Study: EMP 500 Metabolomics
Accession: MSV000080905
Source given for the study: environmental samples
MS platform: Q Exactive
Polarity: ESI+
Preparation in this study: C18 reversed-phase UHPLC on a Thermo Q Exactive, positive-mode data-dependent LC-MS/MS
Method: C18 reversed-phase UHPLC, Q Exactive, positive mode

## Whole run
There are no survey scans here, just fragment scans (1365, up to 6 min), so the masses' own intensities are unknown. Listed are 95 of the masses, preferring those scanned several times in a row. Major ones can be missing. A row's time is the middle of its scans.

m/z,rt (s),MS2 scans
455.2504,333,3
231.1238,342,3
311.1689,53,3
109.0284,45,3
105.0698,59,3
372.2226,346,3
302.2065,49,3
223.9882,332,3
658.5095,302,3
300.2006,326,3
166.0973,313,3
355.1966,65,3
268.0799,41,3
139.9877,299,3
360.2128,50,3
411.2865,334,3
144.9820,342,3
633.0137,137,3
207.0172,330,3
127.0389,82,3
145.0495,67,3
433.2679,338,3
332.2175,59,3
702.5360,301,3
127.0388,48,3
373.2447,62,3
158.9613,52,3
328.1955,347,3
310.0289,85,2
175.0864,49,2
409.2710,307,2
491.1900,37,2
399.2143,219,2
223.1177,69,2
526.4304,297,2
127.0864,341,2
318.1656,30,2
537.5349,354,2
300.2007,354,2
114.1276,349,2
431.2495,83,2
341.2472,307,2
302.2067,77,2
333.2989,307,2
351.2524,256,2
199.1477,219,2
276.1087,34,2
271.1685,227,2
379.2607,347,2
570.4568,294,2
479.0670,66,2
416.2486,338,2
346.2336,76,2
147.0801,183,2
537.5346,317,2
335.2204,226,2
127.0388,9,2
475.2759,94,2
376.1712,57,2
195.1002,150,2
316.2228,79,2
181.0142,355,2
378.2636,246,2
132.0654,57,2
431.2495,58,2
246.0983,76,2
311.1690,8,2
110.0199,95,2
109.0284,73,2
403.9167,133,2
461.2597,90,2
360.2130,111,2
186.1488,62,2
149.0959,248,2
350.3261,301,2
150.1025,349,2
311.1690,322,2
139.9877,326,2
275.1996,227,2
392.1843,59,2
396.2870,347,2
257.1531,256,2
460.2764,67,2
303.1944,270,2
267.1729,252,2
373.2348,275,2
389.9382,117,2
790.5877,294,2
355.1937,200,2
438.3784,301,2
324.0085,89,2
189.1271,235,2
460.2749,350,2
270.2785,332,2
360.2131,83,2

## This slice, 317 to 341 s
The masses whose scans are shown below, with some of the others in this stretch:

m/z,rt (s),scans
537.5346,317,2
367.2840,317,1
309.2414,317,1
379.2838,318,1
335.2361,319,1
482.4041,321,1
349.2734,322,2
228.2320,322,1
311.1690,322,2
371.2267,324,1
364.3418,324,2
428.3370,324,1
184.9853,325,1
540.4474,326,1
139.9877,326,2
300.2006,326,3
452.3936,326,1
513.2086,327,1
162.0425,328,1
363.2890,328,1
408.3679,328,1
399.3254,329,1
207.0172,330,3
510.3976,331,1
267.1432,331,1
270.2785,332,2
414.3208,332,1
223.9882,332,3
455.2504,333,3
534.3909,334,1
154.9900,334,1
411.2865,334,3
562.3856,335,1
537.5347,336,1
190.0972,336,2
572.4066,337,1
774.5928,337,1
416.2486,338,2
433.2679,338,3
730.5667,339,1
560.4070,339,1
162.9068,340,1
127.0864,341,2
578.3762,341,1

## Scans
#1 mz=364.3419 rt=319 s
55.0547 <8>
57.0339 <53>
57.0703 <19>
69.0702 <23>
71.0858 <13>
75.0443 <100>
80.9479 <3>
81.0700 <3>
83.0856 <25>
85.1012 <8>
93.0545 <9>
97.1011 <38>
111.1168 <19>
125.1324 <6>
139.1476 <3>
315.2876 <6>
Tentatively 1-O-(2R-methoxy-hexadecyl)-glycerol, CCCCCCCCCCCCCCC(COCC(O)CO)OC or a related isomer (C20H42O4, [M+NH4]+).
Peaks:
  55.0547 = C4H7+
  57.0339 = C3H5O+
  57.0703 = C4H9+
  69.0702 = C5H9+
  71.0858 = C5H11+
  75.0443 = C3H7O2+
  83.0856 = C6H11+
  85.1012 = C6H13+
  93.0545 = C3H9O3+
  97.1011 = C7H13+
  111.1168 = C8H15+
  125.1324 = C9H17+
  315.2876 = C19H39O3+

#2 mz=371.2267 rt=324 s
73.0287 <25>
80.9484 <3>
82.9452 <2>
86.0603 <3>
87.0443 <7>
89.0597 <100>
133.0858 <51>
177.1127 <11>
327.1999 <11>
[M+H]+ of C16H34O9, probably Octaethylene glycol, OCCOCCOCCOCCOCCOCCOCCOCCO. Class: Organooxygen compounds.
Peaks:
  73.0287 = C3H5O2+
  87.0443 = C4H7O2+
  89.0597 = C4H9O2+ (*CCOCCO)
  133.0858 = C6H13O3+ (*CCOCCOCCO)
  177.1127 = C8H17O4+ (*CCOCCOCCOCCO)
  327.1999 = C14H31O8+ loss of C2H4O
Ranked candidates for C16H34O9 [M+H]+:
  Octaethylene glycol, OCCOCCOCCOCCOCCOCCOCCOCCO: 0.90
  not listed: 0.10

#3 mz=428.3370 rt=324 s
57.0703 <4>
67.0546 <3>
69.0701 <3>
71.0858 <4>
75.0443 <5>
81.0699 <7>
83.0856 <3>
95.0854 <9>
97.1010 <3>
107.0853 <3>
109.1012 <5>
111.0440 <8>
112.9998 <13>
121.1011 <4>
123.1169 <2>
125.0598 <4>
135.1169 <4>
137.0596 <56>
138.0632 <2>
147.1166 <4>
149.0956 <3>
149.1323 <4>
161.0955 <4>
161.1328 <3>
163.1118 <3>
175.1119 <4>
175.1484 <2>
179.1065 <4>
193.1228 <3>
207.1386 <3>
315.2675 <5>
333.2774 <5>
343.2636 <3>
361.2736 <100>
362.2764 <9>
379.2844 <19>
Ion C24H46NO5+, likely [M+NH4]+ of C24H42O5; structure open.
Peaks:
  75.0443 = C3H7O2+
  81.0699 = C6H9+
  95.0854 = C7H11+
  109.1012 = C8H13+
  111.0440 = C6H7O2+
  121.1011 = C9H13+
  137.0596 = C8H9O2+
  315.2675 = C22H35O+
  333.2774 = C22H37O2+
  361.2736 = C23H37O3+
  379.2844 = C23H39O4+

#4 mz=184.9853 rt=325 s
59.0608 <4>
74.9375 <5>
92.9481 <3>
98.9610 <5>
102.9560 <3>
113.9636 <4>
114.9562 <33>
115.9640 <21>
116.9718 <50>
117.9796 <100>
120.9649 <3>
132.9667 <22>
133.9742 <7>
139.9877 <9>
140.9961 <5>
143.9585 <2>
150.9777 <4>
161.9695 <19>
Likely inorganic or metal-containing ion.

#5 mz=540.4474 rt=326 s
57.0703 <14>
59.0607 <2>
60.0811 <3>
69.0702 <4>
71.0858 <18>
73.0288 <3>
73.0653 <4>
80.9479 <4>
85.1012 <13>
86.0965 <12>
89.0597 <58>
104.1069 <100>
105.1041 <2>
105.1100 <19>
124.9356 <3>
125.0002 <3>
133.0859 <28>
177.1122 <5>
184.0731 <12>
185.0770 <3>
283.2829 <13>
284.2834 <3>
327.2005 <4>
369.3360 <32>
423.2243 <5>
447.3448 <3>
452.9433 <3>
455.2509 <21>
Composition C28H62NO8+; not identified further. Class: Organooxygen compounds. This scan alone may not settle the call.
Peaks:
  57.0703 = C4H9+
  71.0858 = C5H11+
  85.1012 = C6H13+
  327.2005 = C14H31O8+

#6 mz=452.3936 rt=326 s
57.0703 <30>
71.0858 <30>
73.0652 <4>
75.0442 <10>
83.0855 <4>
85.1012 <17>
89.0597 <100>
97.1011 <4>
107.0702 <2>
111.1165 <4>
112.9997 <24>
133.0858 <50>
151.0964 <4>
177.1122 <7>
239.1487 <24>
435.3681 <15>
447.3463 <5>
Tentatively CCCCCCCCCCCCCCOCCOCCOCCOCCOCCO or a related isomer (C24H50O6, [M+NH4]+). Class: Organooxygen compounds.
Peaks:
  57.0703 = C4H9+
  71.0858 = C5H11+
  73.0652 = C4H9O+
  75.0442 = C3H7O2+
  83.0855 = C6H11+
  85.1012 = C6H13+
  151.0964 = C6H15O4+
  239.1487 = C10H23O6+
  435.3681 = C24H51O6+ loss of NH3

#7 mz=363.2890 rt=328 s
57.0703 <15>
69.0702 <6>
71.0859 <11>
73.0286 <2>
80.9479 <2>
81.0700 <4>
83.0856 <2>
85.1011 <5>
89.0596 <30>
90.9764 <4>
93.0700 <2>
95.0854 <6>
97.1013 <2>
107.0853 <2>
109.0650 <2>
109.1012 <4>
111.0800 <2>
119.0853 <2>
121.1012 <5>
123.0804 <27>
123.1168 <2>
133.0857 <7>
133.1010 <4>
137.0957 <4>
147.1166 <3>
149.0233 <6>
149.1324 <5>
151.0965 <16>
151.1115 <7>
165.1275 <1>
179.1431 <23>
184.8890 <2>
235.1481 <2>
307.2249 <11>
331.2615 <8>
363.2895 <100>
Ion C23H39O3+, likely [M+H]+ of C23H38O3; structure open. This scan alone may not settle the call.
Peaks:
  57.0703 = C4H9+
  69.0702 = C5H9+
  71.0859 = C5H11+
  73.0286 = C3H5O2+
  81.0700 = C6H9+
  83.0856 = C6H11+
  85.1011 = C6H13+
  93.0700 = C7H9+
  95.0854 = C7H11+
  97.1013 = C7H13+
  107.0853 = C8H11+
  109.0650 = C7H9O+
  109.1012 = C8H13+
  111.0800 = C7H11O+
  119.0853 = C9H11+
  121.1012 = C9H13+
  123.0804 = C8H11O+
  123.1168 = C9H15+
  133.1010 = C10H13+
  137.0957 = C9H13O+
  147.1166 = C11H15+
  149.1324 = C11H17+
  151.1115 = C10H15O+
  165.1275 = C11H17O+
  179.1431 = C12H19O+
  307.2249 = C19H31O3+ loss of C4H8
  331.2615 = C22H35O2+ loss of CH4O
  363.2895 = precursor
Ranked candidates for C23H38O3 [M+H]+:
  methyl 11-(3,4-dimethyl-5-pentylfuran-2-yl)undec-10-enoate, CCCCCc1oc(C=CCCCCCCCCC(=O)OC)c(C)c1C: 0.41
  not listed: 0.59

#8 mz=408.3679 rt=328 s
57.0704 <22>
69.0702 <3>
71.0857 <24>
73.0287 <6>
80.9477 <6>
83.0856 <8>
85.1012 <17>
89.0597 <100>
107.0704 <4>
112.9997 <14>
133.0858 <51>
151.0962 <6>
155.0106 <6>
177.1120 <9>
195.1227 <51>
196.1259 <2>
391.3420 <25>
Tentatively 2-[2-[2-(2-tetradecoxyethoxy)ethoxy]ethoxy]ethanol, CCCCCCCCCCCCCCOCCOCCOCCOCCO or a related isomer (C22H46O5, [M+NH4]+). Class: Organooxygen compounds.
Peaks:
  57.0704 = C4H9+
  71.0857 = C5H11+
  73.0287 = C3H5O2+
  83.0856 = C6H11+
  85.1012 = C6H13+
  151.0962 = C6H15O4+
  195.1227 = C8H19O5+
  391.3420 = C22H47O5+ loss of NH3

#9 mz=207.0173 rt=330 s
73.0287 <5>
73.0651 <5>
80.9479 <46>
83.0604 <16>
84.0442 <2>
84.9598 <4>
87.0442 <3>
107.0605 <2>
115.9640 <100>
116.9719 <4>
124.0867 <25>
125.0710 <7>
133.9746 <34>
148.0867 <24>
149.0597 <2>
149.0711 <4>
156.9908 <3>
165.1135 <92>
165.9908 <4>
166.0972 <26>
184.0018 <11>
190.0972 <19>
Small ions: 83.0604 C4H7N2+.

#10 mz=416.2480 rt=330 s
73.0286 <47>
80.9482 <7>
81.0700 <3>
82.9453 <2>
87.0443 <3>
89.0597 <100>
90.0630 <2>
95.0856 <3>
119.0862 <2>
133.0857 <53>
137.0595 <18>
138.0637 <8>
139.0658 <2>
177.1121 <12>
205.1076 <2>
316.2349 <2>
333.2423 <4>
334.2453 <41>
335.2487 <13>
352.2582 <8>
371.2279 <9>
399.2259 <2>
Ion C17H38NO10+, likely [M+NH4]+ of C17H34O10; structure open. Class: Carboxylic acids and derivatives.
Peaks:
  73.0286 = C3H5O2+
  89.0597 = C4H9O2+
  133.0857 = C6H13O3+
  137.0595 = C8H9O2+
  177.1121 = C8H17O4+
  371.2279 = C16H35O9+ loss of CH3NO
Ranked candidates for C17H34O10 [M+NH4]+:
  O=COCCOCCOCCOCCOCCOCCOCCOCCO (in silico): 0.21
  not listed: 0.79

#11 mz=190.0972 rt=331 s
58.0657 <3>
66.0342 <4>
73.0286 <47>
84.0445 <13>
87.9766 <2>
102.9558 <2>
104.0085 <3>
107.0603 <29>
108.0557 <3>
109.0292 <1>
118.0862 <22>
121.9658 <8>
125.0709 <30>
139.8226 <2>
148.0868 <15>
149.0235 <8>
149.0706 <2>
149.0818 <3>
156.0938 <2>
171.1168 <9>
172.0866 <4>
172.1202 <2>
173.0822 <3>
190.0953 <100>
Mass differences fit C2H2O to 148.0868. Small ions: 172.0866 C10H10N3+, 107.0603 C6H7N2+, 84.0445 C4H6NO+, 66.0342 C4H4N+, 58.0657 C3H8N+. Possible markers: 84.0445 (glutamate or glutamine fragment).

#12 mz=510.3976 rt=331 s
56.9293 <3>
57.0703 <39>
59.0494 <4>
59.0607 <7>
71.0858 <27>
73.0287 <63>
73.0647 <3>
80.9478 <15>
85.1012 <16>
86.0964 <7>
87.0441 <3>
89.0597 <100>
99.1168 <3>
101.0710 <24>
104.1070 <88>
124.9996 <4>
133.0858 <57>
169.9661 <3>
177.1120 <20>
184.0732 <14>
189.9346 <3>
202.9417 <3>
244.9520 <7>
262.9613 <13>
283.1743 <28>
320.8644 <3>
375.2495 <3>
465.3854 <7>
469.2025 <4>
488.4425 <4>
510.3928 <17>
Tentative composition C26H56NO8+. This scan alone may not settle the call.
Peaks:
  57.0703 = C4H9+
  71.0858 = C5H11+
  73.0287 = C3H5O2+
  85.1012 = C6H13+
  89.0597 = C4H9O2+
  133.0858 = C6H13O3+
  177.1120 = C8H17O4+
  283.1743 = C12H27O7+

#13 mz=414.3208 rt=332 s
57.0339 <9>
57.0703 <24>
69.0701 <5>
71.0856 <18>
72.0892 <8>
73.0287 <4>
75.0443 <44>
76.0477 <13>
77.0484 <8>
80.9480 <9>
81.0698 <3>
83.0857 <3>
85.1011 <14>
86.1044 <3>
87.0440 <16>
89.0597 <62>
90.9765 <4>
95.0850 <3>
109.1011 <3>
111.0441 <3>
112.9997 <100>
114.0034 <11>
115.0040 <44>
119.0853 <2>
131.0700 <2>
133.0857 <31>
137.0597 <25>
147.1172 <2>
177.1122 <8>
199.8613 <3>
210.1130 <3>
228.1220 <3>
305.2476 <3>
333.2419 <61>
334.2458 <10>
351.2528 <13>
Ion C23H44NO5+, likely [M+NH4]+ of C23H40O5; structure open.
Peaks:
  57.0339 = C3H5O+
  57.0703 = C4H9+
  69.0701 = C5H9+
  71.0856 = C5H11+
  73.0287 = C3H5O2+
  75.0443 = C3H7O2+
  85.1011 = C6H13+
  87.0440 = C4H7O2+
  137.0597 = C8H9O2+
  333.2419 = C21H33O3+
  351.2528 = C21H35O4+

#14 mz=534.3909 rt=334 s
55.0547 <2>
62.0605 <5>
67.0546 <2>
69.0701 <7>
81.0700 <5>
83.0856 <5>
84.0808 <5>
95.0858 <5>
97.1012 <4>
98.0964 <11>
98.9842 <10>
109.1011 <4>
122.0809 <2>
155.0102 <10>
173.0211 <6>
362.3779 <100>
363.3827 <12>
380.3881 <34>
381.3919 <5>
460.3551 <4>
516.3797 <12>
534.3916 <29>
Formula C28H56NO6P ([M+H]+), rings plus double bonds: 2. No structure assigned.
Peaks:
  62.0605 = C2H8NO+
  69.0701 = C5H9+
  81.0700 = C6H9+
  83.0856 = C6H11+
  84.0808 = C5H10N+
  95.0858 = C7H11+
  98.0964 = C6H12N+
  98.9842 = H4O4P+
  109.1011 = C8H13+
  155.0102 = C3H8O5P+
  173.0211 = C3H10O6P+
  362.3779 = C25H48N+
  380.3881 = C25H50NO+
  516.3797 = C28H55NO5P+ loss of H2O
  534.3916 = precursor

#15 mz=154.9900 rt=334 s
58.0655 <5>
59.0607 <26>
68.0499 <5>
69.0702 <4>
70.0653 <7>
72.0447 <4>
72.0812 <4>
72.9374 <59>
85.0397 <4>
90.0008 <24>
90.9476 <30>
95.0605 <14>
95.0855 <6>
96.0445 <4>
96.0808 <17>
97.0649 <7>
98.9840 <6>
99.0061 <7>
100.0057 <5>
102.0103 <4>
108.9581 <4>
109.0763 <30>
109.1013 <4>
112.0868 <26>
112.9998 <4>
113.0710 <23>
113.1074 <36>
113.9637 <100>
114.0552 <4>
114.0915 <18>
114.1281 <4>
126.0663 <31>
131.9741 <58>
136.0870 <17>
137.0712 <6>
Probably not a sample metabolite as such: iron adduct ion, FeC4H7N2O+.

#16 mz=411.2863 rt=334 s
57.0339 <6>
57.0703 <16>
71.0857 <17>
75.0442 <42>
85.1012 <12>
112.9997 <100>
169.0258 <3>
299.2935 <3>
Tentatively mlpa(O-16:0), CCCCCCCCCCCCCCCCOCC(O)COP(=O)(O)OC or a related isomer (C20H43O6P, [M+H]+). Class: Glycerophospholipids.
Peaks:
  57.0339 = C3H5O+
  57.0703 = C4H9+
  71.0857 = C5H11+
  75.0442 = C3H7O2+
  85.1012 = C6H13+
  112.9997 = CH6O4P+

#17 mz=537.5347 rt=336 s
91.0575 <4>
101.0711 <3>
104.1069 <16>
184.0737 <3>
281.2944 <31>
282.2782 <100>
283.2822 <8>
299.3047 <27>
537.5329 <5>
Tentatively N-[2-(hexadecanoylamino)ethyl]hexadecanamide, CCCCCCCCCCCCCCCC(=O)NCCNC(=O)CCCCCCCCCCCCCCC or a related isomer (C34H68N2O2, [M+H]+). Class: Fatty Acyls.
Peaks:
  104.1069 = C5H14NO+
  281.2944 = C18H37N2+
  282.2782 = C18H36NO+
  299.3047 = C18H39N2O+
  537.5329 = precursor

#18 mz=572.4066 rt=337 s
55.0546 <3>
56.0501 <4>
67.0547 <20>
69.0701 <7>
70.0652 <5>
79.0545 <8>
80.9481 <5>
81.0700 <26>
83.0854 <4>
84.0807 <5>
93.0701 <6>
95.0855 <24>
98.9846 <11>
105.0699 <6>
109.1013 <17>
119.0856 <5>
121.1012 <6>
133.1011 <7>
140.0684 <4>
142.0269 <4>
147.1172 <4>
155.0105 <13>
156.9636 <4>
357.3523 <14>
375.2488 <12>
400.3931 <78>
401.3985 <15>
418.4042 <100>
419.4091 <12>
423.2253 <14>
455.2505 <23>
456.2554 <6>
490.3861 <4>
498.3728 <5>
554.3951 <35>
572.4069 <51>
Tentatively the lipid LPE O-26:4 (C31H58NO6P, [M+H]+).
Peaks:
  56.0501 = C3H6N+
  67.0547 = C5H7+
  69.0701 = C5H9+
  70.0652 = C4H8N+
  79.0545 = C6H7+
  81.0700 = C6H9+
  84.0807 = C5H10N+
  93.0701 = C7H9+
  95.0855 = C7H11+
  98.9846 = H4O4P+
  105.0699 = C8H9+
  109.1013 = C8H13+
  119.0856 = C9H11+
  121.1012 = C9H13+
  133.1011 = C10H13+
  147.1172 = C11H15+
  155.0105 = C3H8O5P+
  357.3523 = C26H45+
  400.3931 = C28H50N+
  418.4042 = C28H52NO+
  498.3728 = C28H53NO4P+ loss of C3H6O2
  554.3951 = C31H57NO5P+ loss of H2O
  572.4069 = precursor

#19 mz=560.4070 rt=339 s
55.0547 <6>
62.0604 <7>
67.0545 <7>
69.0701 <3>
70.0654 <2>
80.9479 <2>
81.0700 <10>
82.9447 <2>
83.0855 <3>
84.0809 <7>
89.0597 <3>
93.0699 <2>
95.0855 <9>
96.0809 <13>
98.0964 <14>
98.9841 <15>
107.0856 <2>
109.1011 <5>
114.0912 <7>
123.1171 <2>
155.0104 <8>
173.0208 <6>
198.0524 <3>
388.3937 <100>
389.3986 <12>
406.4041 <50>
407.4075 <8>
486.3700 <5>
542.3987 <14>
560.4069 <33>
C30H59NO6P+ fits the precursor's mass; [M+H]+ of C30H58NO6P. Structure not assigned.
Peaks:
  55.0547 = C4H7+
  62.0604 = C2H8NO+
  67.0545 = C5H7+
  81.0700 = C6H9+
  84.0809 = C5H10N+
  95.0855 = C7H11+
  96.0809 = C6H10N+
  98.0964 = C6H12N+
  98.9841 = H4O4P+
  109.1011 = C8H13+
  114.0912 = C6H12NO+
  155.0104 = C3H8O5P+
  173.0208 = C3H10O6P+
  388.3937 = C27H50N+
  406.4041 = C27H52NO+
  486.3700 = C27H53NO4P+ loss of C3H6O2
  542.3987 = C30H57NO5P+ loss of H2O
  560.4069 = precursor

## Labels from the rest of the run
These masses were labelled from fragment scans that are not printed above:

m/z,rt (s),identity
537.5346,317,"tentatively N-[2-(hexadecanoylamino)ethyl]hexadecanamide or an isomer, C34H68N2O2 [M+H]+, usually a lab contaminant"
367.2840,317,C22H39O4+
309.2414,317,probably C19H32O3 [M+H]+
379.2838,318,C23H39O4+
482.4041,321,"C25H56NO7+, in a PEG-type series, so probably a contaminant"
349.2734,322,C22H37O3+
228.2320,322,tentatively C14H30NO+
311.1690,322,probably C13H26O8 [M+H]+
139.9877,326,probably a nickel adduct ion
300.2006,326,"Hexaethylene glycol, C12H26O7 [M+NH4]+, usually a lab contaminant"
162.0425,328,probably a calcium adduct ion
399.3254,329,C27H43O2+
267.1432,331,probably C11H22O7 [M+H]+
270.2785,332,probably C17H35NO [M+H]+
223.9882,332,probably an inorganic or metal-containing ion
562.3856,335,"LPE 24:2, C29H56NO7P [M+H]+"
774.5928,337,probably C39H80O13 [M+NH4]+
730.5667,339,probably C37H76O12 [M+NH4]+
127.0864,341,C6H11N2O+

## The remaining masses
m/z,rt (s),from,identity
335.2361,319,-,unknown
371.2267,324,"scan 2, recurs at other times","likely Octaethylene glycol, C16H34O9 [M+H]+, usually a lab contaminant (perhaps background, or a peak's tail)"
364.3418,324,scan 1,"tentatively 1-O-(2R-methoxy-hexadecyl)-glycerol or an isomer, C20H42O4 [M+NH4]+, though it lies in a PEG-type series"
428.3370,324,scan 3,probably C24H42O5 [M+NH4]+
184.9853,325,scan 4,probably an inorganic or metal-containing ion
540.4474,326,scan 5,"probably C28H62NO8+, in a PEG-type series, so probably a contaminant"
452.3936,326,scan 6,"tentatively CCCCCCCCCCCCCCOCCOCCOCCOCCOCCO or an isomer, C24H50O6 [M+NH4]+, usually a lab contaminant"
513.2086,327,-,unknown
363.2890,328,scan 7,probably C23H38O3 [M+H]+
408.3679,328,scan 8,"tentatively 2-[2-[2-(2-tetradecoxyethoxy)ethoxy]ethoxy]ethanol or an isomer, C22H46O5 [M+NH4]+, usually a lab contaminant"
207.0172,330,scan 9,unknown
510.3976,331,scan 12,tentatively C26H56NO8+
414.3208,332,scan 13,probably C23H40O5 [M+NH4]+
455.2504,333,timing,probably [M+2Na-H]+ of the molecule that gives 411.2865 (tentatively mlpa(O-16:0) or an isomer)
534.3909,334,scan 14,probably C28H56NO6P [M+H]+
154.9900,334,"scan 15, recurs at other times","probably an iron adduct ion (perhaps background, or a peak's tail)"
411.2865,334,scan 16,"tentatively mlpa(O-16:0) or an isomer, C20H43O6P [M+H]+"
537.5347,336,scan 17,"tentatively N-[2-(hexadecanoylamino)ethyl]hexadecanamide or an isomer, C34H68N2O2 [M+H]+, usually a lab contaminant"
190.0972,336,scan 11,unknown
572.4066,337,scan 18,"tentatively LPE O-26:4, C31H58NO6P [M+H]+"
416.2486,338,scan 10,probably C17H34O10 [M+NH4]+
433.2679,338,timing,probably [M+Na]+ of the molecule that gives 411.2865 (tentatively mlpa(O-16:0) or an isomer)
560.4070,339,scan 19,probably C30H58NO6P [M+H]+
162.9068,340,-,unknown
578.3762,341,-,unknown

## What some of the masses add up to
- At 334 s, 3 masses probably come from one molecule, tentatively mlpa(O-16:0) or an isomer (C20H43O6P): 411.2865 [M+H]+, 433.2679 [M+Na]+ and 455.2504 [M+2Na-H]+.